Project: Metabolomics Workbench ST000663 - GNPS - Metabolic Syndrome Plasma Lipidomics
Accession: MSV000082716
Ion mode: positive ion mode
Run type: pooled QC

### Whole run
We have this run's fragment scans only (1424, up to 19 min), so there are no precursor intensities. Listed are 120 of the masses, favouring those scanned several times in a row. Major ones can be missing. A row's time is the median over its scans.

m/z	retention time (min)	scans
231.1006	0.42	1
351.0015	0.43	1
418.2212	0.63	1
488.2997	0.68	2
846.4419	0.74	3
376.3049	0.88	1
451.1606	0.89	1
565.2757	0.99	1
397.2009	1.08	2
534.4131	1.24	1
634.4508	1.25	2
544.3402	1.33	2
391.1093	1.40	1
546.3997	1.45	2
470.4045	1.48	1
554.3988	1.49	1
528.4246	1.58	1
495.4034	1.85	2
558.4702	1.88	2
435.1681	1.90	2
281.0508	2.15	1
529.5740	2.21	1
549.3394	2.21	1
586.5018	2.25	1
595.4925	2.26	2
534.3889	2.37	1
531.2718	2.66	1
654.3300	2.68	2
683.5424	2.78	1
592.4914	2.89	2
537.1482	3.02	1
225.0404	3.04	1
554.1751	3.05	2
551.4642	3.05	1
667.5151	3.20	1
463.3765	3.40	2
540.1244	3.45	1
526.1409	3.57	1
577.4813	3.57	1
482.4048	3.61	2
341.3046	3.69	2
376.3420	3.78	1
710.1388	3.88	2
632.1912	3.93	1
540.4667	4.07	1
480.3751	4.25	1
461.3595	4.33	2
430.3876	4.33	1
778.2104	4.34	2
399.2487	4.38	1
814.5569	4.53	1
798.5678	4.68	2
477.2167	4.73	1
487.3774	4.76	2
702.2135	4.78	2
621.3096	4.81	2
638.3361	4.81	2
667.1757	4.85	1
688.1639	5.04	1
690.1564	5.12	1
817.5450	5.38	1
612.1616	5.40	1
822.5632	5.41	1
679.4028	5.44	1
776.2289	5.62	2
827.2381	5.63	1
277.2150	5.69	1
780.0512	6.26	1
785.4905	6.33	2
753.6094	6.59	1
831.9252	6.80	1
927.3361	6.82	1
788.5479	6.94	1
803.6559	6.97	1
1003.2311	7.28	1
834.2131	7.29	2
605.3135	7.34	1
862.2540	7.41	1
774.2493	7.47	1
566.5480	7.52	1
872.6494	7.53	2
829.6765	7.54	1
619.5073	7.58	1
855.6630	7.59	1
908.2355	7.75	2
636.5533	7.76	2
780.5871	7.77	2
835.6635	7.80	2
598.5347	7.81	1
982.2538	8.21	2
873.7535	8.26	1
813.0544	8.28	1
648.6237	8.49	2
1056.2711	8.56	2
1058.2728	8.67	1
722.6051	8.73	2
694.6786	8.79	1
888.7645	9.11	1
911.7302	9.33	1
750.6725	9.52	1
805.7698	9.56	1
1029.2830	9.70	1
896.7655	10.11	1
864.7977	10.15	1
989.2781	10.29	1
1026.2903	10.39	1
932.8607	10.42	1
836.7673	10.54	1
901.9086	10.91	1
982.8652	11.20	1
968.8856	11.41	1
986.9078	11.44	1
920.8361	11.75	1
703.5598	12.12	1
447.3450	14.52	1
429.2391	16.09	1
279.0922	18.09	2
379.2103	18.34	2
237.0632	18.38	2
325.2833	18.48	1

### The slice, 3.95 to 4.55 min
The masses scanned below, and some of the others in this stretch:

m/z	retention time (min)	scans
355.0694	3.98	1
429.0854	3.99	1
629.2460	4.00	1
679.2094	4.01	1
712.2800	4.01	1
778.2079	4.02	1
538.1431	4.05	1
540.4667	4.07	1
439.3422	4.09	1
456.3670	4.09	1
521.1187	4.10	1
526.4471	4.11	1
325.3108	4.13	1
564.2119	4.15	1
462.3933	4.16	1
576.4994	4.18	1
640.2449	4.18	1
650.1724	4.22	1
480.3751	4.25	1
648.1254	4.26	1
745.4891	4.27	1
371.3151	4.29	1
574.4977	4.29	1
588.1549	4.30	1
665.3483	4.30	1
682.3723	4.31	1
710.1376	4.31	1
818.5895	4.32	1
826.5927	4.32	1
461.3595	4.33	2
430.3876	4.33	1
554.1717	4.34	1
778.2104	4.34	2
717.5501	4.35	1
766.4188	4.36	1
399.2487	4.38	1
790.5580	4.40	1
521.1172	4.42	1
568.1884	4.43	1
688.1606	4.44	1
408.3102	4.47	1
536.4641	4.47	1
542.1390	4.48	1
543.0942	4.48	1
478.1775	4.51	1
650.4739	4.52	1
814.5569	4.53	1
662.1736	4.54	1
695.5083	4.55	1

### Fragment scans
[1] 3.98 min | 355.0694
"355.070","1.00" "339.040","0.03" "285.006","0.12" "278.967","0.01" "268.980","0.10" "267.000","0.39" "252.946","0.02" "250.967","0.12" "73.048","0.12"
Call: Likely siloxane background ion.

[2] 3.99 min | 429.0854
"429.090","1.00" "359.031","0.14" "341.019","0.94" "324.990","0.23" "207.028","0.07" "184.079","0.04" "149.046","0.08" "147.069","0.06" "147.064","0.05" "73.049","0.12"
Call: Likely siloxane background ion.

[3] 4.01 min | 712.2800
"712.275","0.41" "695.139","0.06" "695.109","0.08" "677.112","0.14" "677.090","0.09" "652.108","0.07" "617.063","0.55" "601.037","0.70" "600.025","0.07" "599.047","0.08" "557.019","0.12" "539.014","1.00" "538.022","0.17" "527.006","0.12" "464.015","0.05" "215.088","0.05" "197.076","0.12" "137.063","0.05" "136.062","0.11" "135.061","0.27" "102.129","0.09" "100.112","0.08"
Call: By mass alone: 102.129 C6H16N+, 100.112 C6H14N+.

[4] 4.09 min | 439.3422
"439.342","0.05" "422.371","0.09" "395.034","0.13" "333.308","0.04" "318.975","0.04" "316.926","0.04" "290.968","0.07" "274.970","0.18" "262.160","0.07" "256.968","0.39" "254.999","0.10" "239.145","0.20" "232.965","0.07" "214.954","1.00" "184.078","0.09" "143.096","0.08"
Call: Tentative composition C26H47O5+. Another ion of the same compound would help confirm this.

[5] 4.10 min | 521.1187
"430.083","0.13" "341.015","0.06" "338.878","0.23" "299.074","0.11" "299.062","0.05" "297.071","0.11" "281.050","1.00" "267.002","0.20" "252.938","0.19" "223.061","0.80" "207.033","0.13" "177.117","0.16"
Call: Likely siloxane background ion. A better scan would help confirm this.

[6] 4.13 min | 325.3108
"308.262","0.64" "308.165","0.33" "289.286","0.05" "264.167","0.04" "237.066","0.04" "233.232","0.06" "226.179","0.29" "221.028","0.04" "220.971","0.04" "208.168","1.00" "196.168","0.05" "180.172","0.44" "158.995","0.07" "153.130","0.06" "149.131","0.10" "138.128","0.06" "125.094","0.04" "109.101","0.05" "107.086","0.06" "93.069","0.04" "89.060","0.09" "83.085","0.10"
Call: Tentative composition C21H41O2+. Another ion of the same compound would help confirm this.

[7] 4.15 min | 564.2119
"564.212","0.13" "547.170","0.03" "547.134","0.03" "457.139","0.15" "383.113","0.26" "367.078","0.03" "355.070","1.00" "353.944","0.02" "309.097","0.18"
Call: Likely siloxane background ion.

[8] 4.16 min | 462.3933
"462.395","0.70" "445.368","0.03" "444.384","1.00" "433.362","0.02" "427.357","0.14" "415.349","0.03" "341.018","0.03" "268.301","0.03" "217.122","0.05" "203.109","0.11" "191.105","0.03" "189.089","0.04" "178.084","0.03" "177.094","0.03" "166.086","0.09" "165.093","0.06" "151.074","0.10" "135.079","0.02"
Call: Tentative composition C29H52NO3+.
Peaks: 166.086: C9H12NO2+ | 217.122: C14H17O2+ | 427.357: C29H47O2+ (H2O + NH3 lost) | 444.384: C29H50NO2+ (H2O lost) | 462.395: C29H52NO3+ (precursor)

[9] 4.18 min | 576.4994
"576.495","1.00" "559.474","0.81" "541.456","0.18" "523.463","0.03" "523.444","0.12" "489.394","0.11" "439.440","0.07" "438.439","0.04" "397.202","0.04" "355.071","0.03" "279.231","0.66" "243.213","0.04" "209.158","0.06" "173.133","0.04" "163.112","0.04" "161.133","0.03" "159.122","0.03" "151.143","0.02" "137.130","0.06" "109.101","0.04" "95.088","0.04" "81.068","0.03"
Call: Likely formula C36H62O4 ([M+NH4]+, ion C36H66NO4+).
Peaks: 109.101: C8H13+ | 163.112: C11H15O+ | 173.133: C13H17+ | 279.231: C18H31O2+ | 489.394: C31H53O4+ (C5H13N lost) | 559.474: C36H63O4+ (NH3 lost) | 576.495: C36H66NO4+ (precursor)

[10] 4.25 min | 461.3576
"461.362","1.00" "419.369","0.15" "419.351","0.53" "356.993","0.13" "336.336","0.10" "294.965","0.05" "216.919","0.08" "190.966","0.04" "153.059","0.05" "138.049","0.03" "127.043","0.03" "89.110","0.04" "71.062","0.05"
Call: Tentative composition C29H49O4+. A better scan would help confirm this.
Peaks: 419.351: C27H47O3+ (C2H2O lost) | 461.362: C29H49O4+ (precursor)

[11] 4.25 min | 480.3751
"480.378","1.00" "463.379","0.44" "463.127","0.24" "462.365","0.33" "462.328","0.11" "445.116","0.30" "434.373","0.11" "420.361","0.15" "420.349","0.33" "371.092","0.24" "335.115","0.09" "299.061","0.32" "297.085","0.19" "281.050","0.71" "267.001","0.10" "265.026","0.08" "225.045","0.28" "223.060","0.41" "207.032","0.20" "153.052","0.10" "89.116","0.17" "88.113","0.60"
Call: Precursor loses H2O to 462.365, CH2O2 to 434.373. By mass alone: 88.113 C5H14N+.

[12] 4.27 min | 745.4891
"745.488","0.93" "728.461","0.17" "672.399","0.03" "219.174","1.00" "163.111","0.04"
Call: [M+NH4]+ of C44H61N3O6; best candidate, uncertain: CC(C)(C)c1cc(Cn2c(=O)n(Cc3cc(C(C)(C)C)c(O)c(C(C)(C)C)c3)c(=O)n(Cc3cc(C(C)(C)C)c(O)c(C(C)(C)C)c3)c2=O)ccc1O. Class: Benzene and substituted derivatives.
Possible structures for C44H61N3O6 [M+NH4]+ (probability): CC(C)(C)c1cc(Cn2c(=O)n(Cc3cc(C(C)(C)C)c(O)c(C(C)(C)C)c3)c(=O)n(Cc3cc(C(C)(C)C)c(O)c(C(C)(C)C)c3)c2=O)ccc1O: 0.67 | not listed: 0.33
Peaks: 163.111: C11H15O+ | 219.174: C15H23O+ | 728.461: C44H62N3O6+ (NH3 lost) | 745.488: C44H65N4O6+ (precursor)

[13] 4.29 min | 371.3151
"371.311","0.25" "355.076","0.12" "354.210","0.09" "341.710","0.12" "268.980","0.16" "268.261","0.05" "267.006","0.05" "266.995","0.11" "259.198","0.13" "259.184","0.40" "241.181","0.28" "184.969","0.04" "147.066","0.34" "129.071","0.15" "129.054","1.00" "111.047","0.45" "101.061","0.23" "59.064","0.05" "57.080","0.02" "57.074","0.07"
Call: Tentative composition C22H43O4+. A better scan would help confirm this.
Peaks: 101.061: C5H9O2+ | 129.054: C6H9O3+ | 147.066: C6H11O4+ | 241.181: C14H25O3+

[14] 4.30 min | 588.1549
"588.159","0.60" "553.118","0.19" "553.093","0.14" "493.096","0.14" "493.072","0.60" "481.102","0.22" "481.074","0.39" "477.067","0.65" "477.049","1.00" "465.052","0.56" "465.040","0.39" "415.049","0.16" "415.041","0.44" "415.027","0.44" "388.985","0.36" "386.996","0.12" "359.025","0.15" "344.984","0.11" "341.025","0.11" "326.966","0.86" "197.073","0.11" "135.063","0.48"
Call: Precursor loses H2O + NH3 to 553.118. Formula candidates: C32H25F3N3O3S+ 0.37.

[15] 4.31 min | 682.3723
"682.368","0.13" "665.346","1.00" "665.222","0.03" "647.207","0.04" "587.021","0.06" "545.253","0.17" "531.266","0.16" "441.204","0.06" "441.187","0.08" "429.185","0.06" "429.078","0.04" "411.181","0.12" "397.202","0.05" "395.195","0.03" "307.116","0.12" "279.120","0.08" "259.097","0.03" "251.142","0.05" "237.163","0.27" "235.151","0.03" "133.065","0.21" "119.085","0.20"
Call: Precursor loses NH3 to 665.346. By mass alone: 119.085 C9H11+.

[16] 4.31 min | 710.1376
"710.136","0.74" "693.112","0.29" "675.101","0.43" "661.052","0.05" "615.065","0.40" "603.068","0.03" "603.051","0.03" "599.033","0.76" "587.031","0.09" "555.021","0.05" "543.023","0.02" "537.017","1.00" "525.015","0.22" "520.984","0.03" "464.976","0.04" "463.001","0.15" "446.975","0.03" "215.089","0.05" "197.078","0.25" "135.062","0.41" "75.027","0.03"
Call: Precursor loses NH3 to 693.112, H2O + NH3 to 675.101.

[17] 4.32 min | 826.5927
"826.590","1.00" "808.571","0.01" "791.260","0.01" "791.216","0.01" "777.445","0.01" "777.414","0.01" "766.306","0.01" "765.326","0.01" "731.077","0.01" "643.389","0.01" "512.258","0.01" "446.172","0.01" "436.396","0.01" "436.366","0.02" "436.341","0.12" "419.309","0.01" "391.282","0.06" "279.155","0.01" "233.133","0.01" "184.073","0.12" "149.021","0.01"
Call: Likely formula C46H84NO9P ([M+H]+, ion C46H85NO9P+).
Peaks: 184.073: C5H15NO4P+ | 233.133: C18H17+ | 391.282: C24H39O4+ | 436.341: C26H46NO4+ | 436.366: C23H50NO6+ | 436.396: C31H50N+ | 826.590: C46H85NO9P+ (precursor)

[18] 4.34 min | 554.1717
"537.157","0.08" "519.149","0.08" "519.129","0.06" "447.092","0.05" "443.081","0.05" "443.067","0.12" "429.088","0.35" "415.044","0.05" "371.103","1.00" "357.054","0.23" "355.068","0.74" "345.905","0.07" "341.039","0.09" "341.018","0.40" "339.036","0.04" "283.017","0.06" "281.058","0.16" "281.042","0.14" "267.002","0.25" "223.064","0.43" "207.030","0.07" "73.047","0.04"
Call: Likely siloxane background ion.

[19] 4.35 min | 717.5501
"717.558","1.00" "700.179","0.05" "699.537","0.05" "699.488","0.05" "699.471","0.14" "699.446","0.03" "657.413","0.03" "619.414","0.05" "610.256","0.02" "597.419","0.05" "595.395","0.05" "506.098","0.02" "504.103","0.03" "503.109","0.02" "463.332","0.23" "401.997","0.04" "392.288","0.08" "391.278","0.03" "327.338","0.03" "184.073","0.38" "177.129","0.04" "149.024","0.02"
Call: Tentative composition C39H78N2O7P+.
Peaks: 149.024: C8H5O3+ | 184.073: C5H15NO4P+ | 327.338: C20H43N2O+ | 463.332: C23H48N2O5P+ | 717.558: C39H78N2O7P+ (precursor)

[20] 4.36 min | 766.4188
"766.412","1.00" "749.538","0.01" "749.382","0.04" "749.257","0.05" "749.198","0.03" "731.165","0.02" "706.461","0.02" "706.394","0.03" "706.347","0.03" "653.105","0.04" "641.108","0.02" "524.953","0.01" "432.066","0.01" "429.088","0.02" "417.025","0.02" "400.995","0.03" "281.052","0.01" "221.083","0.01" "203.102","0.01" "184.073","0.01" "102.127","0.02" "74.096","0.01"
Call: By mass alone: 102.127 C6H16N+, 74.096 C4H12N+.

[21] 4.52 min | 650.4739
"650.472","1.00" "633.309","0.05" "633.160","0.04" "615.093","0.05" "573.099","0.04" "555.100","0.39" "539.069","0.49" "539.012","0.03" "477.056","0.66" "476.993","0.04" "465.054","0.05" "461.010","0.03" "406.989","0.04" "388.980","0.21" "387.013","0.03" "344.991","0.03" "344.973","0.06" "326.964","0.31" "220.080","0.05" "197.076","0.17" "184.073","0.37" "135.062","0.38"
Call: Fragments are those of a phosphatidylcholine. Mass fits PC 26:0, C34H68NO8P, as [M+H]+.
Peaks: 184.073: C5H15NO4P+ | 650.472: C34H69NO8P+ (precursor)

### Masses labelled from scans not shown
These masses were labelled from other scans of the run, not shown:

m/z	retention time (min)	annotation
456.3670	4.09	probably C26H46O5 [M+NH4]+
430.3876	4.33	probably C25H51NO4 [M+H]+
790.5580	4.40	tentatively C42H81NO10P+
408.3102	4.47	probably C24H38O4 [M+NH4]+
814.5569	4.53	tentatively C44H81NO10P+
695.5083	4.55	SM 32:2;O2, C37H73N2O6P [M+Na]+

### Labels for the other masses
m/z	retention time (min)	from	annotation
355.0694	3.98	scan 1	probably a siloxane background ion
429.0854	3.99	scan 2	probably a siloxane background ion
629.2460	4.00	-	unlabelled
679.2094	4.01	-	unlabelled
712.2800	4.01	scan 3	unlabelled
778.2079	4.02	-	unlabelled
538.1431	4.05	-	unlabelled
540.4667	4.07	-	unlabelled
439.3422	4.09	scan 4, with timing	probably [M+H]+ of the molecule that gives 456.3670 (C26H46O5)
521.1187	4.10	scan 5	probably a siloxane background ion
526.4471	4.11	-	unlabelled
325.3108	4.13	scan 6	tentatively C21H41O2+
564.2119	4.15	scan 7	probably a siloxane background ion
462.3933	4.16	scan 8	tentatively C29H52NO3+
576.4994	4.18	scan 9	probably C36H62O4 [M+NH4]+
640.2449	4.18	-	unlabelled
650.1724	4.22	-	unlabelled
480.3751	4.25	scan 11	unlabelled
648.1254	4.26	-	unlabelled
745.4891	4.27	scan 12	tentatively CC(C)(C)c1cc(Cn2c(=O)n(Cc3cc(C(C)(C)C)c(O)c(C(C)(C)C)c3)c(=O)n(Cc3cc(C(C)(C)C)c(O)c(C(C)(C)C)c3)c2=O)ccc1O, C44H61N3O6 [M+NH4]+, usually a lab contaminant
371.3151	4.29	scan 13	tentatively C22H43O4+
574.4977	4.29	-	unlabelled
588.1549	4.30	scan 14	unlabelled
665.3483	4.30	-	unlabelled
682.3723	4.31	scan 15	unlabelled
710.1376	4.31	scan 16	unlabelled
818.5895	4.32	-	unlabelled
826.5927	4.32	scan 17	probably C46H84NO9P [M+H]+
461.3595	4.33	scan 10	tentatively C29H49O4+
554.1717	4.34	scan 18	probably a siloxane background ion
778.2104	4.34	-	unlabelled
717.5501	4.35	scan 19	tentatively C39H78N2O7P+
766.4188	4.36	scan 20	unlabelled
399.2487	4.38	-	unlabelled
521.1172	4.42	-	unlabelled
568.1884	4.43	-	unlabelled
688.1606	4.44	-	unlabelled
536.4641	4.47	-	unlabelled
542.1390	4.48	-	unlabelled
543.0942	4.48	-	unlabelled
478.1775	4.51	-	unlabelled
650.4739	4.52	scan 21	PC 26:0, C34H68NO8P [M+H]+
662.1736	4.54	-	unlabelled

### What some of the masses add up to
- At 4.09 min, 2 masses probably come from one molecule, C26H46O5: 456.3670 [M+NH4]+ and 439.3422 [M+H]+.